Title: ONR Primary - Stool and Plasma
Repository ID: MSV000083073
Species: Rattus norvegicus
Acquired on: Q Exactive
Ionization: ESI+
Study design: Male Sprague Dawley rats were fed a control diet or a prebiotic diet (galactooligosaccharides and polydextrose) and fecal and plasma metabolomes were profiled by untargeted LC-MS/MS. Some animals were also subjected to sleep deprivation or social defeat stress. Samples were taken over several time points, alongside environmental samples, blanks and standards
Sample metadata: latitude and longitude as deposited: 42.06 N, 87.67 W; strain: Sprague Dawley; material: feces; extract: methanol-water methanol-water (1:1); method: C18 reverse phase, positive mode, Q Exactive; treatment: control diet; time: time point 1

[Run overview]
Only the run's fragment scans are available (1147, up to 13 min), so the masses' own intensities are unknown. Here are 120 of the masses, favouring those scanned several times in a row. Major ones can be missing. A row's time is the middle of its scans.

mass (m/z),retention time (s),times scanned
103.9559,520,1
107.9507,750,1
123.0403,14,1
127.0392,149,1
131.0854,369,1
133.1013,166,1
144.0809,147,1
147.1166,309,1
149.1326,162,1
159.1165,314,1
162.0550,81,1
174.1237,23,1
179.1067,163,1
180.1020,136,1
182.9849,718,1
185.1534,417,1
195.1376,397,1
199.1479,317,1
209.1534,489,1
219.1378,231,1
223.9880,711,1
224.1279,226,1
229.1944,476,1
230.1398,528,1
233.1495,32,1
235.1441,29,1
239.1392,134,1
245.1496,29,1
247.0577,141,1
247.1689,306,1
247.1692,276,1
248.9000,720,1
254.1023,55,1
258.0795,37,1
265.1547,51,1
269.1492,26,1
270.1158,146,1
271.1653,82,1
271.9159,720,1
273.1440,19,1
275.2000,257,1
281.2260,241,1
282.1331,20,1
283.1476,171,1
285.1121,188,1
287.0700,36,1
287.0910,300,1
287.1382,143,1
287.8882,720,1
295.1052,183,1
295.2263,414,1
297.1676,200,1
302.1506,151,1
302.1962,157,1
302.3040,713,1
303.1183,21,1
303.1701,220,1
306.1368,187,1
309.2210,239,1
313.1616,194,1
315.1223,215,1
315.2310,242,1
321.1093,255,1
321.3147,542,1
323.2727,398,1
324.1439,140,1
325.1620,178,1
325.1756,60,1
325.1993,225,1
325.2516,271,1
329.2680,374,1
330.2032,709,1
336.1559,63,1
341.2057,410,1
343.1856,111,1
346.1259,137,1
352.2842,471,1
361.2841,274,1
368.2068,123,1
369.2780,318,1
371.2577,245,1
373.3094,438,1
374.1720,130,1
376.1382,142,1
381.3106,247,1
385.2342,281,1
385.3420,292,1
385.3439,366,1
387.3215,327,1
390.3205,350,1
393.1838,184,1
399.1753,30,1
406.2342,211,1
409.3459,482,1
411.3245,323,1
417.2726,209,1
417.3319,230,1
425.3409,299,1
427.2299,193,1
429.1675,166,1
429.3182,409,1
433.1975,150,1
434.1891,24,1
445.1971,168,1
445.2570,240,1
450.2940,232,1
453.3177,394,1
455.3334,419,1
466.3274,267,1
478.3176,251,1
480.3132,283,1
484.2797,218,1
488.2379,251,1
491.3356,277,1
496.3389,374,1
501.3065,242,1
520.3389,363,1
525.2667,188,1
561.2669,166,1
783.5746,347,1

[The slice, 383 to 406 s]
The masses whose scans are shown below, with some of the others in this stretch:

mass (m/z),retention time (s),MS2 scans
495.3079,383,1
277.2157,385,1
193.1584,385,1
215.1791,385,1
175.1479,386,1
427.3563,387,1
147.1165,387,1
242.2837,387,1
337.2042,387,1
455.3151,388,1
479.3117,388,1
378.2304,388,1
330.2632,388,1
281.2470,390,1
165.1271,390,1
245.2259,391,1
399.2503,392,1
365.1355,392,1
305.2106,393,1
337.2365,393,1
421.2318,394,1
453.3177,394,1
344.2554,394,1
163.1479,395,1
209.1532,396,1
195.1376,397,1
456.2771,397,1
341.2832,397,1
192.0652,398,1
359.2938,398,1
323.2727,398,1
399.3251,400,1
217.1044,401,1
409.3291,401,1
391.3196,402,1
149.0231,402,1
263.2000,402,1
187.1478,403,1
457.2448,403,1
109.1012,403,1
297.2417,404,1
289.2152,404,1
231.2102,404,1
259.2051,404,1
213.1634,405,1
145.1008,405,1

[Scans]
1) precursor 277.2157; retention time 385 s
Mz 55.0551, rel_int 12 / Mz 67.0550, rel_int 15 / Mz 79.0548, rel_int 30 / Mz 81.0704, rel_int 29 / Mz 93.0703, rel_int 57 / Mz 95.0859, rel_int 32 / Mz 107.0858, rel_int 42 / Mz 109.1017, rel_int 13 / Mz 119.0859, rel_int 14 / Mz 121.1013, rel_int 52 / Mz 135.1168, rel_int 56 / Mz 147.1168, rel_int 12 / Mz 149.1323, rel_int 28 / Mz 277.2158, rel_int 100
The ion is C18H29O2+. Estimated probability 1.00.
Peak assignments: 55.0551 C4H7+; 67.0550 C5H7+; 79.0548 C6H7+; 81.0704 C6H9+; 93.0703 C7H9+; 95.0859 C7H11+; 107.0858 C8H11+; 109.1017 C8H13+; 119.0859 C9H11+; 121.1013 C9H13+; 135.1168 C10H15+; 147.1168 C11H15+; 149.1323 C11H17+; 277.2158 precursor

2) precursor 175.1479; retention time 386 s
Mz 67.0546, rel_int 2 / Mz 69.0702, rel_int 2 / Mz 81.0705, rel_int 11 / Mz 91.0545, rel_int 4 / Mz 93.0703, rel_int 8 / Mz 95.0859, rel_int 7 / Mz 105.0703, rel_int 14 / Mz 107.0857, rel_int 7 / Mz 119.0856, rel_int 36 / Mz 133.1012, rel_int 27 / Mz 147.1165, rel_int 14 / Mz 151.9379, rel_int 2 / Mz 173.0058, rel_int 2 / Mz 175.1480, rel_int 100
The ion is C13H19+. Estimated probability 1.00.
Peak assignments: 67.0546 C5H7+; 69.0702 C5H9+; 81.0705 C6H9+ (loss of C7H10); 91.0545 C7H7+ (loss of C6H12); 93.0703 C7H9+ (loss of C6H10); 95.0859 C7H11+ (loss of C6H8); 105.0703 C8H9+ (loss of C5H10); 107.0857 C8H11+ (loss of C5H8); 119.0856 C9H11+ (loss of C4H8); 133.1012 C10H13+ (loss of C3H6); 147.1165 C11H15+ (loss of C2H4); 175.1480 precursor

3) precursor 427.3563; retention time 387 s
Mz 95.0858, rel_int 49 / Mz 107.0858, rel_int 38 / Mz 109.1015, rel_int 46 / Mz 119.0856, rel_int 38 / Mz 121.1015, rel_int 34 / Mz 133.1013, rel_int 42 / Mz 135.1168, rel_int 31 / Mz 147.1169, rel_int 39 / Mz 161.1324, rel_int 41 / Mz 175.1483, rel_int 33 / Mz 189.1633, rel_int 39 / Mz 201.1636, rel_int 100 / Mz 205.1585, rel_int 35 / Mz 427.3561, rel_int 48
The ion is C29H47O2+. Estimated probability 1.00.
Peak assignments: 95.0858 C7H11+; 107.0858 C8H11+; 109.1015 C8H13+; 119.0856 C9H11+; 121.1015 C9H13+; 133.1013 C10H13+; 135.1168 C10H15+; 147.1169 C11H15+; 161.1324 C12H17+; 175.1483 C13H19+; 189.1633 C14H21+; 201.1636 C15H21+; 205.1585 C14H21O+; 427.3561 precursor

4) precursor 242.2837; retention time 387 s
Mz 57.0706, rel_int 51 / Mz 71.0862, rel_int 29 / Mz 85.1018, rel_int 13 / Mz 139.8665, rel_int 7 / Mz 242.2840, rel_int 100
The ion is C16H36N+. Estimated probability 1.00.
Peak assignments: 57.0706 C4H9+; 71.0862 C5H11+; 85.1018 C6H13+; 242.2840 precursor

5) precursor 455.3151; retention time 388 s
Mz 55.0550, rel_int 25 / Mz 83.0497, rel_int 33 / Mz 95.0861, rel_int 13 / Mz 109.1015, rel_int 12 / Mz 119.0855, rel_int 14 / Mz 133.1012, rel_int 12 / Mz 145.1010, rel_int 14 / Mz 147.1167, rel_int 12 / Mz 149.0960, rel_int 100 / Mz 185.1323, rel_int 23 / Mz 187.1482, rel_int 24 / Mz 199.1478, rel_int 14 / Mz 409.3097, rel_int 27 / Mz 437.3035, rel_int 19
The ion is C29H43O4+. Estimated probability 0.97.
Peak assignments: 55.0550 C4H7+; 83.0497 C5H7O+; 95.0861 C7H11+; 109.1015 C8H13+; 119.0855 C9H11+; 133.1012 C10H13+; 145.1010 C11H13+; 147.1167 C11H15+; 149.0960 C10H13O+; 185.1323 C14H17+; 187.1482 C14H19+; 199.1478 C15H19+; 409.3097 C28H41O2+ (loss of CH2O2)

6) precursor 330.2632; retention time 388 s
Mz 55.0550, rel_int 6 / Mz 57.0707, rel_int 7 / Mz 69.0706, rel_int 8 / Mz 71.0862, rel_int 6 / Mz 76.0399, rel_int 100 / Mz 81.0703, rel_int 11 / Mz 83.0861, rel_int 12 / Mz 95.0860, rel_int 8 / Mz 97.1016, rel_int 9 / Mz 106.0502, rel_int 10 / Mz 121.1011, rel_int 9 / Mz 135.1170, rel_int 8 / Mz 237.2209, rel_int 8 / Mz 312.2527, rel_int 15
Putatively 3-hydroxyhexadecanoyl glycine (C18H35NO4, [M+H]+): CCCCCCCCCCCCCC(O)CC(=O)NCC(=O)O Branching and double-bond position are not determined by this spectrum.
Peak assignments: 55.0550 C4H7+; 57.0707 C4H9+; 69.0706 C5H9+; 71.0862 C5H11+; 76.0399 C2H6NO2+; 81.0703 C6H9+; 83.0861 C6H11+; 95.0860 C7H11+; 97.1016 C7H13+; 121.1011 C9H13+; 135.1170 C10H15+; 237.2209 C16H29O+ (loss of C2H7NO3); 312.2527 C18H34NO3+ (loss of H2O)

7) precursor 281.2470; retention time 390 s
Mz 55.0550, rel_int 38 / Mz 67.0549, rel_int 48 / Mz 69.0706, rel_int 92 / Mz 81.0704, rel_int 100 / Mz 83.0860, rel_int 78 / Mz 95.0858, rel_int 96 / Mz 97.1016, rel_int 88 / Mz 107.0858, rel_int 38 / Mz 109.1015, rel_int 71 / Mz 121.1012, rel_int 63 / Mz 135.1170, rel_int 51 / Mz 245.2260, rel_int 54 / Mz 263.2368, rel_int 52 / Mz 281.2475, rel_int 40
The ion is C18H33O2+. Estimated probability 1.00. Class: Fatty Acyls.
Peak assignments: 55.0550 C4H7+; 67.0549 C5H7+; 69.0706 C5H9+; 81.0704 C6H9+; 83.0860 C6H11+; 95.0858 C7H11+; 97.1016 C7H13+; 107.0858 C8H11+; 109.1015 C8H13+; 121.1012 C9H13+; 135.1170 C10H15+; 245.2260 C18H29+ (loss of 2 H2O); 263.2368 C18H31O+ (loss of H2O); 281.2475 precursor

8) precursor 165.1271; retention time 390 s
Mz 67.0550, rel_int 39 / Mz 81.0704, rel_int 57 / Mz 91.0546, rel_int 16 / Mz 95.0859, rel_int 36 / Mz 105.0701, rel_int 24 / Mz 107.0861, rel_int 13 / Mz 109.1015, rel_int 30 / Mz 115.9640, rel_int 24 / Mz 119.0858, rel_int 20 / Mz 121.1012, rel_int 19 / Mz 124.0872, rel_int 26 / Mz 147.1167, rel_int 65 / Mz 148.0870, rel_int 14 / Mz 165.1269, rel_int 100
The ion is C11H17O+. Estimated probability 1.00.
Peak assignments: 67.0550 C5H7+ (loss of C6H10O); 81.0704 C6H9+ (loss of C5H8O); 91.0546 C7H7+ (loss of C4H10O); 95.0859 C7H11+ (loss of C4H6O); 105.0701 C8H9+ (loss of C3H8O); 107.0861 C8H11+ (loss of C3H6O); 109.1015 C8H13+ (loss of C3H4O); 119.0858 C9H11+ (loss of C2H6O); 121.1012 C9H13+ (loss of C2H4O); 147.1167 C11H15+ (loss of H2O); 165.1269 precursor

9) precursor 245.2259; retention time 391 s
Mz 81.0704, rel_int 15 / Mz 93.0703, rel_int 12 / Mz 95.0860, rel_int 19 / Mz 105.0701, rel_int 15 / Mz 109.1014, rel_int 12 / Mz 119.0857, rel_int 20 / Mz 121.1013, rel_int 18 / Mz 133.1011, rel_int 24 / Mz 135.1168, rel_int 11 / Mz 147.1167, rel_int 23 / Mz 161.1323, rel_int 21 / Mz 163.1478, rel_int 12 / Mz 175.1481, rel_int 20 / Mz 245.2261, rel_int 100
The ion is C18H29+. Estimated probability 1.00.
Peak assignments: 81.0704 C6H9+; 93.0703 C7H9+; 95.0860 C7H11+; 105.0701 C8H9+; 109.1014 C8H13+; 119.0857 C9H11+; 121.1013 C9H13+; 133.1011 C10H13+; 135.1168 C10H15+; 147.1167 C11H15+ (loss of C7H14); 161.1323 C12H17+ (loss of C6H12); 163.1478 C12H19+ (loss of C6H10); 175.1481 C13H19+ (loss of C5H10); 245.2261 precursor

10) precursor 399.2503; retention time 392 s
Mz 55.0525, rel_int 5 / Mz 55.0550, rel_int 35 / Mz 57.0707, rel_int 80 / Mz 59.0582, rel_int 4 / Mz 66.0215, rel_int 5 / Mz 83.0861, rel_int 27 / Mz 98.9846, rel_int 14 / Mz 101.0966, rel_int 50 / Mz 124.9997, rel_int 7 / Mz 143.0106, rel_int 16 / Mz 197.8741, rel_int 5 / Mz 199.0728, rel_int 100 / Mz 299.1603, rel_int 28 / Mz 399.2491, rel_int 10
C18H39O7P, seen as [M+H]+; assigned to Tri(butoxyethyl)phosphate, CCCCOCCOP(=O)(OCCOCCCC)OCCOCCCC. Estimated probability 0.95. Class: Organic phosphoric acids and derivatives.
Peak assignments: 55.0550 C4H7+; 57.0707 C4H9+ (*CCCC); 83.0861 C6H11+; 98.9846 H4O4P+; 101.0966 C6H13O+ (*CCOCCCC); 124.9997 C2H6O4P+; 143.0106 C2H8O5P+; 199.0728 C6H16O5P+; 399.2491 precursor
Chance of each structure for C18H39O7P [M+H]+: Tri(butoxyethyl)phosphate, CCCCOCCOP(=O)(OCCOCCCC)OCCOCCCC (0.95); other (0.05)

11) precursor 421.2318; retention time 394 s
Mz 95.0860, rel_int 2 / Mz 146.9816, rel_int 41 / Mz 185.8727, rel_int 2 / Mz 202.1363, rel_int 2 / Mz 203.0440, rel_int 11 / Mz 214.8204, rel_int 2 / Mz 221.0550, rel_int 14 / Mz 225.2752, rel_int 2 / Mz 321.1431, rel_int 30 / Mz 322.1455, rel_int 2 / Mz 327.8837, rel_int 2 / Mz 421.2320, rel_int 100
Comes out with scan 10, and together they fit one molecule, C18H39O7P, as [M+H]+ there and [M+Na]+ here. The ion is then C18H39NaO7P+.
Peak assignments: 95.0860 C7H11+; 146.9816 C2H5NaO4P+; 203.0440 C6H13NaO4P+; 221.0550 C6H15NaO5P+; 321.1431 C12H27NaO6P+; 421.2320 precursor
Chance of each structure for C18H39O7P [M+Na]+: Tri(butoxyethyl)phosphate, CCCCOCCOP(=O)(OCCOCCCC)OCCOCCCC (0.17); other (0.83)

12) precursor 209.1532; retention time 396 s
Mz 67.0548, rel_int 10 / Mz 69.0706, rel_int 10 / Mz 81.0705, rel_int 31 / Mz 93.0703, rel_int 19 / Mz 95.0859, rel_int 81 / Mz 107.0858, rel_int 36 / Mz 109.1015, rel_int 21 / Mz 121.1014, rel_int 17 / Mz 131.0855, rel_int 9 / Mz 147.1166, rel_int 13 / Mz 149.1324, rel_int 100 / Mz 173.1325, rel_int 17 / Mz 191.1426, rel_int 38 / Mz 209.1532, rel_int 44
The ion is C13H21O2+. Estimated probability 1.00.
Peak assignments: 67.0548 C5H7+; 69.0706 C5H9+; 81.0705 C6H9+; 93.0703 C7H9+; 95.0859 C7H11+; 107.0858 C8H11+; 109.1015 C8H13+; 121.1014 C9H13+ (loss of C4H8O2); 131.0855 C10H11+; 147.1166 C11H15+ (loss of C2H6O2); 149.1324 C11H17+ (loss of C2H4O2); 173.1325 C13H17+ (loss of 2 H2O); 191.1426 C13H19O+ (loss of H2O); 209.1532 precursor

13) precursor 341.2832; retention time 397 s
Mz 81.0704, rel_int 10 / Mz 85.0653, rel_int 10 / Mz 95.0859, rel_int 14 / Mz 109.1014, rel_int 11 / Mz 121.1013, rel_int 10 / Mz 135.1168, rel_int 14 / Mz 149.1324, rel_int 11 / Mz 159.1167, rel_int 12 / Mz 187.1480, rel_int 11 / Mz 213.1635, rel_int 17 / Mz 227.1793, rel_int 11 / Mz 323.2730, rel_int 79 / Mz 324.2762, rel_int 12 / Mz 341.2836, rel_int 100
The ion is C24H37O+. Estimated probability 1.00.
Peak assignments: 81.0704 C6H9+; 85.0653 C5H9O+; 95.0859 C7H11+; 109.1014 C8H13+; 121.1013 C9H13+; 135.1168 C10H15+; 149.1324 C11H17+; 159.1167 C12H15+; 187.1480 C14H19+; 213.1635 C16H21+; 227.1793 C17H23+; 323.2730 C24H35+ (loss of H2O); 341.2836 precursor
Chance of each structure: CC(CCC=O)C1CCC2C3CCC4CC(O)CCC4(C)C3=CCC12C as [M+H-H2O]+ (0.04); CC(=O)CCCC1CCC2C3CC=C4CC(O)CCC4(C)C3CCC12C as [M+H-H2O]+ (0.03); Lithocholic acid, CC(CCC(=O)O)C1CCC2C3CCC4CC(O)CCC4(C)C3CCC12C as [M+H-2H2O]+ (0.03); other (0.90)

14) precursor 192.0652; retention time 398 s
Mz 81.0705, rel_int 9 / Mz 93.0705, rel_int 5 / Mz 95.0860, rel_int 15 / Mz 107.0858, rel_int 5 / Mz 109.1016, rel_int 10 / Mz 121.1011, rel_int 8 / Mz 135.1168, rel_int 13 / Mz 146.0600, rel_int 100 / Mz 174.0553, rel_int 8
C10H10NO3+; most likely C10H9NO3 as [M+H]+. No structure assigned. Estimated probability 0.98. Class: Indoles and derivatives.
Peak assignments: 93.0705 C7H9+ (loss of C3HNO3); 146.0600 C9H8NO+ (loss of CH2O2); 174.0553 C10H8NO2+ (loss of H2O)
Chance of each structure for C10H9NO3 [M+H]+: 5-hydroxyindole-3-acetic acid, O=C(O)Cc1c[nH]c2ccc(O)cc12 (0.07); (2-oxo-2,3-dihydro-1H-indol-3-yl)acetic acid, O=C(O)CC1C(O)=Nc2ccccc21 (0.03); other (0.90)

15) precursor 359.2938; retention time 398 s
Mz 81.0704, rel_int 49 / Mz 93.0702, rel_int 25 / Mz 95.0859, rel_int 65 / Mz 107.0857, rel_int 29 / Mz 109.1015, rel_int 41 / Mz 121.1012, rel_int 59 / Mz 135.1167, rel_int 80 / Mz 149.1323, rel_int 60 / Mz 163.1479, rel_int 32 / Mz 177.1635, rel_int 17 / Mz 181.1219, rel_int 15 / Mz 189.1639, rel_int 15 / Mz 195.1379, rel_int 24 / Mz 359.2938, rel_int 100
[M+H-H2O]+ of Lithocholic acid (C24H40O3); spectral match. CC(CCC(=O)O)C1CCC2C3CCC4CC(O)CCC4(C)C3CCC12C.
Peak assignments: 81.0704 C6H9+; 93.0702 C7H9+; 95.0859 C7H11+; 107.0857 C8H11+; 109.1015 C8H13+; 121.1012 C9H13+; 135.1167 C10H15+; 149.1323 C11H17+; 163.1479 C12H19+; 177.1635 C13H21+; 181.1219 C11H17O2+; 189.1639 C14H21+; 195.1379 C12H19O2+; 359.2938 precursor

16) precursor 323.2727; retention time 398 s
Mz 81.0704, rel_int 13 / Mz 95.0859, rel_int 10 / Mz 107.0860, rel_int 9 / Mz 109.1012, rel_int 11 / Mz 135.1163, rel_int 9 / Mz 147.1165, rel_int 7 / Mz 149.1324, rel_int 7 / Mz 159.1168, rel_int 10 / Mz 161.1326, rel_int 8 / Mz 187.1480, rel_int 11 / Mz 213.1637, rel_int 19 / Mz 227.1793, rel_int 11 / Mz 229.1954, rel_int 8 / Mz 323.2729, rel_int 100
The ion is C24H35+. Estimated probability 0.94.
Peak assignments: 81.0704 C6H9+; 95.0859 C7H11+; 107.0860 C8H11+; 109.1012 C8H13+; 135.1163 C10H15+; 147.1165 C11H15+; 149.1324 C11H17+; 159.1168 C12H15+; 161.1326 C12H17+; 187.1480 C14H19+; 213.1637 C16H21+; 227.1793 C17H23+ (loss of C7H12); 229.1954 C17H25+ (loss of C7H10); 323.2729 precursor

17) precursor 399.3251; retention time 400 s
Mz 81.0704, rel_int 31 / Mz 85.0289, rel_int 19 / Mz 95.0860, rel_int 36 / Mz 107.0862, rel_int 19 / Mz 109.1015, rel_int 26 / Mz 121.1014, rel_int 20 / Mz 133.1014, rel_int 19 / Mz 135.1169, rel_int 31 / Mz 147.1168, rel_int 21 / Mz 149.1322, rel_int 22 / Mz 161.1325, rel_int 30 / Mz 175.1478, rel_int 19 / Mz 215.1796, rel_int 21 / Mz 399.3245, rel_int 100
The ion is C27H43O2+. Estimated probability 0.99.
Peak assignments: 81.0704 C6H9+; 85.0289 C4H5O2+; 95.0860 C7H11+; 107.0862 C8H11+; 109.1015 C8H13+; 121.1014 C9H13+; 133.1014 C10H13+; 135.1169 C10H15+; 147.1168 C11H15+; 149.1322 C11H17+; 161.1325 C12H17+; 175.1478 C13H19+; 215.1796 C16H23+; 399.3245 precursor

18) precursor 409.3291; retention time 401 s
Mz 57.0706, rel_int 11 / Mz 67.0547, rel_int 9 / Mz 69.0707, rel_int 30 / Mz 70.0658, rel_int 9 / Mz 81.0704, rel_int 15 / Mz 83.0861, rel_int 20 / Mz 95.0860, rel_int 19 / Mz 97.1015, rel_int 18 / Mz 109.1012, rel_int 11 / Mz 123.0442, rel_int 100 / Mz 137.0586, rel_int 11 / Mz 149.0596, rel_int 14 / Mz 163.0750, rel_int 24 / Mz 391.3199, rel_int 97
C25H45O4+; most likely C25H44O4 as [M+H]+. No structure assigned. Estimated probability 0.99. Class: Fatty Acyls.
Peak assignments: 57.0706 C4H9+; 67.0547 C5H7+; 69.0707 C5H9+; 81.0704 C6H9+; 83.0861 C6H11+; 95.0860 C7H11+; 97.1015 C7H13+; 109.1012 C8H13+; 123.0442 C7H7O2+; 149.0596 C9H9O2+; 163.0750 C10H11O2+; 391.3199 C25H43O3+ (loss of H2O)

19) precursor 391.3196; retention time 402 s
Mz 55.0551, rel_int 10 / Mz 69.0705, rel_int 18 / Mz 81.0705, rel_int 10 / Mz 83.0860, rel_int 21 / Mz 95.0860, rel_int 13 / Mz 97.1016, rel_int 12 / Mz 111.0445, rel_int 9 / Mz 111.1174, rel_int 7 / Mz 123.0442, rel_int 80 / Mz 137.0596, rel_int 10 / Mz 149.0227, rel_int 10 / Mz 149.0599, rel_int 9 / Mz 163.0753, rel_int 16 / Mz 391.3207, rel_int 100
Appears at about the same time as scan 18, and the two masses fit one molecule, C25H44O4, as [M+H]+ there and [M+H-H2O]+ here. So this ion is probably C25H43O3+.
Peak assignments: 55.0551 C4H7+; 69.0705 C5H9+; 81.0705 C6H9+; 83.0860 C6H11+; 95.0860 C7H11+; 97.1016 C7H13+; 111.0445 C6H7O2+; 111.1174 C8H15+; 123.0442 C7H7O2+; 137.0596 C8H9O2+; 149.0599 C9H9O2+; 163.0753 C10H11O2+; 391.3207 precursor

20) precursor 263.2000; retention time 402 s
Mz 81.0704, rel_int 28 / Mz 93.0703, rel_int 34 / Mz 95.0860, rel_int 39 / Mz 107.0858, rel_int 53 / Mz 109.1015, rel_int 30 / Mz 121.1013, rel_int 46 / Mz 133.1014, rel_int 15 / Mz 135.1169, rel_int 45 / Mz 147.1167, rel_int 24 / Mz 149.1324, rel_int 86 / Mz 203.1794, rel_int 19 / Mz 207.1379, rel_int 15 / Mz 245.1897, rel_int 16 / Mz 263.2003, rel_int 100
The ion is C17H27O2+. Estimated probability 1.00.
Peak assignments: 81.0704 C6H9+; 93.0703 C7H9+; 95.0860 C7H11+; 107.0858 C8H11+; 109.1015 C8H13+; 121.1013 C9H13+; 133.1014 C10H13+; 135.1169 C10H15+; 147.1167 C11H15+; 149.1324 C11H17+; 203.1794 C15H23+ (loss of C2H4O2); 207.1379 C13H19O2+ (loss of C4H8); 245.1897 C17H25O+ (loss of H2O); 263.2003 precursor

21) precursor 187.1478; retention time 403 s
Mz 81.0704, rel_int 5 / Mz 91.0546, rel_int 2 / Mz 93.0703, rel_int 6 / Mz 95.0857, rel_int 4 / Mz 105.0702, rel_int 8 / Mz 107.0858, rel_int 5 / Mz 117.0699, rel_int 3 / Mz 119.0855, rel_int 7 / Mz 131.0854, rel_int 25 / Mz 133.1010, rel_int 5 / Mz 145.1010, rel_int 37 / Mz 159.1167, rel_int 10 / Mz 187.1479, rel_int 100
The ion is C14H19+. Estimated probability 1.00.
Peak assignments: 81.0704 C6H9+; 91.0546 C7H7+ (loss of C7H12); 93.0703 C7H9+ (loss of C7H10); 95.0857 C7H11+ (loss of C7H8); 105.0702 C8H9+ (loss of C6H10); 107.0858 C8H11+ (loss of C6H8); 117.0699 C9H9+ (loss of C5H10); 119.0855 C9H11+ (loss of C5H8); 131.0854 C10H11+ (loss of C4H8); 133.1010 C10H13+ (loss of C4H6); 145.1010 C11H13+ (loss of C3H6); 159.1167 C12H15+ (loss of C2H4); 187.1479 precursor

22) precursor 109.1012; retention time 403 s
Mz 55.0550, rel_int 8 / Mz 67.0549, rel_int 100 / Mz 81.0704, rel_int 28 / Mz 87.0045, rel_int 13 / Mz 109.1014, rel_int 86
The ion is C8H13+. Estimated probability 1.00.
Peak assignments: 55.0550 C4H7+ (loss of C4H6); 67.0549 C5H7+ (loss of C3H6); 81.0704 C6H9+ (loss of C2H4); 109.1014 precursor

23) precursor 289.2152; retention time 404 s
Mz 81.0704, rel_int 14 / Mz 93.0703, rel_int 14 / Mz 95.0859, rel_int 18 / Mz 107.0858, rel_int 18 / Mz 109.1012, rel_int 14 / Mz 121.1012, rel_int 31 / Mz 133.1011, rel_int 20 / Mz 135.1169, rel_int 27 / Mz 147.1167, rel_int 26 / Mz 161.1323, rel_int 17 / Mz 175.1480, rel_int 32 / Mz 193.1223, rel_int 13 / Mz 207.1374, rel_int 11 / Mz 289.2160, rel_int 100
The ion is C19H29O2+. Estimated probability 1.00.
Peak assignments: 81.0704 C6H9+; 93.0703 C7H9+; 95.0859 C7H11+; 107.0858 C8H11+; 109.1012 C8H13+; 121.1012 C9H13+; 133.1011 C10H13+; 135.1169 C10H15+; 147.1167 C11H15+; 161.1323 C12H17+; 175.1480 C13H19+; 193.1223 C12H17O2+ (loss of C7H12); 207.1374 C13H19O2+ (loss of C6H10); 289.2160 precursor

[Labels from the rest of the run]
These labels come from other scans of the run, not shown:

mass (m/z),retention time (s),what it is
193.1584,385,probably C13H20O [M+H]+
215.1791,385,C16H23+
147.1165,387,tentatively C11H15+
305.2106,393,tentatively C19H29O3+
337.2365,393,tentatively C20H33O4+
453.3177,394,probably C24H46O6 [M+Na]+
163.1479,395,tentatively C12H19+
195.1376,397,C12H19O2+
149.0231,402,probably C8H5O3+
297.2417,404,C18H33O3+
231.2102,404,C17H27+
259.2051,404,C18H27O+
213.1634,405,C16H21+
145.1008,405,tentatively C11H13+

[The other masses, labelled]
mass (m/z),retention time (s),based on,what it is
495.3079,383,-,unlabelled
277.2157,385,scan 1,C18H29O2+
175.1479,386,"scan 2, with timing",probably [M+H-H2O]+ of the molecule that gives 193.1584 (C13H20O)
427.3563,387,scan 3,C29H47O2+
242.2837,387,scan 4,C16H36N+
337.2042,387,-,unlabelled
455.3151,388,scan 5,C29H43O4+
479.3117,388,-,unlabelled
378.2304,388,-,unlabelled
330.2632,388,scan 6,"putatively 3-hydroxyhexadecanoyl glycine or an isomer, C18H35NO4 [M+H]+"
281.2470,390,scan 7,C18H33O2+
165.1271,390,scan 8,C11H17O+
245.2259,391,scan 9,C18H29+
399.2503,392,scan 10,"Tri(butoxyethyl)phosphate, C18H39O7P [M+H]+, usually a lab contaminant"
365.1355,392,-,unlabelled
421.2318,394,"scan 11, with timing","probably [M+Na]+ of the molecule that gives 399.2503 (Tri(butoxyethyl)phosphate), usually a lab contaminant"
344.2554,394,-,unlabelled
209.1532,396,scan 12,C13H21O2+
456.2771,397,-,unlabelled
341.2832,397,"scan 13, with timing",probably [M+H-2H2O]+ of the molecule that gives 359.2938 (putatively Lithocholic acid)
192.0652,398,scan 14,probably C10H9NO3 [M+H]+
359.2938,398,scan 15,"putatively Lithocholic acid, C24H40O3 [M+H-H2O]+"
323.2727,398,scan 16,C24H35+
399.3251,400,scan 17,C27H43O2+
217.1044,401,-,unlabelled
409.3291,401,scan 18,probably C25H44O4 [M+H]+
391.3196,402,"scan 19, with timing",probably [M+H-H2O]+ of the molecule that gives 409.3291 (C25H44O4)
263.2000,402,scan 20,C17H27O2+
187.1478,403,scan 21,C14H19+
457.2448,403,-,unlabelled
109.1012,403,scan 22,C8H13+
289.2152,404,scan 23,C19H29O2+

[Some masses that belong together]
- At 385 s, 2 masses probably come from one molecule, C13H20O: 193.1584 [M+H]+ and 175.1479 [M+H-H2O]+.
- At 392 s, 2 masses probably come from one molecule, Tri(butoxyethyl)phosphate (C18H39O7P), usually a lab contaminant: 399.2503 [M+H]+ and 421.2318 [M+Na]+.
- At 398 s, 2 masses probably come from one molecule, putatively Lithocholic acid (C24H40O3): 359.2938 [M+H-H2O]+ and 341.2832 [M+H-2H2O]+.
- At 401 s, 2 masses probably come from one molecule, C25H44O4: 409.3291 [M+H]+ and 391.3196 [M+H-H2O]+.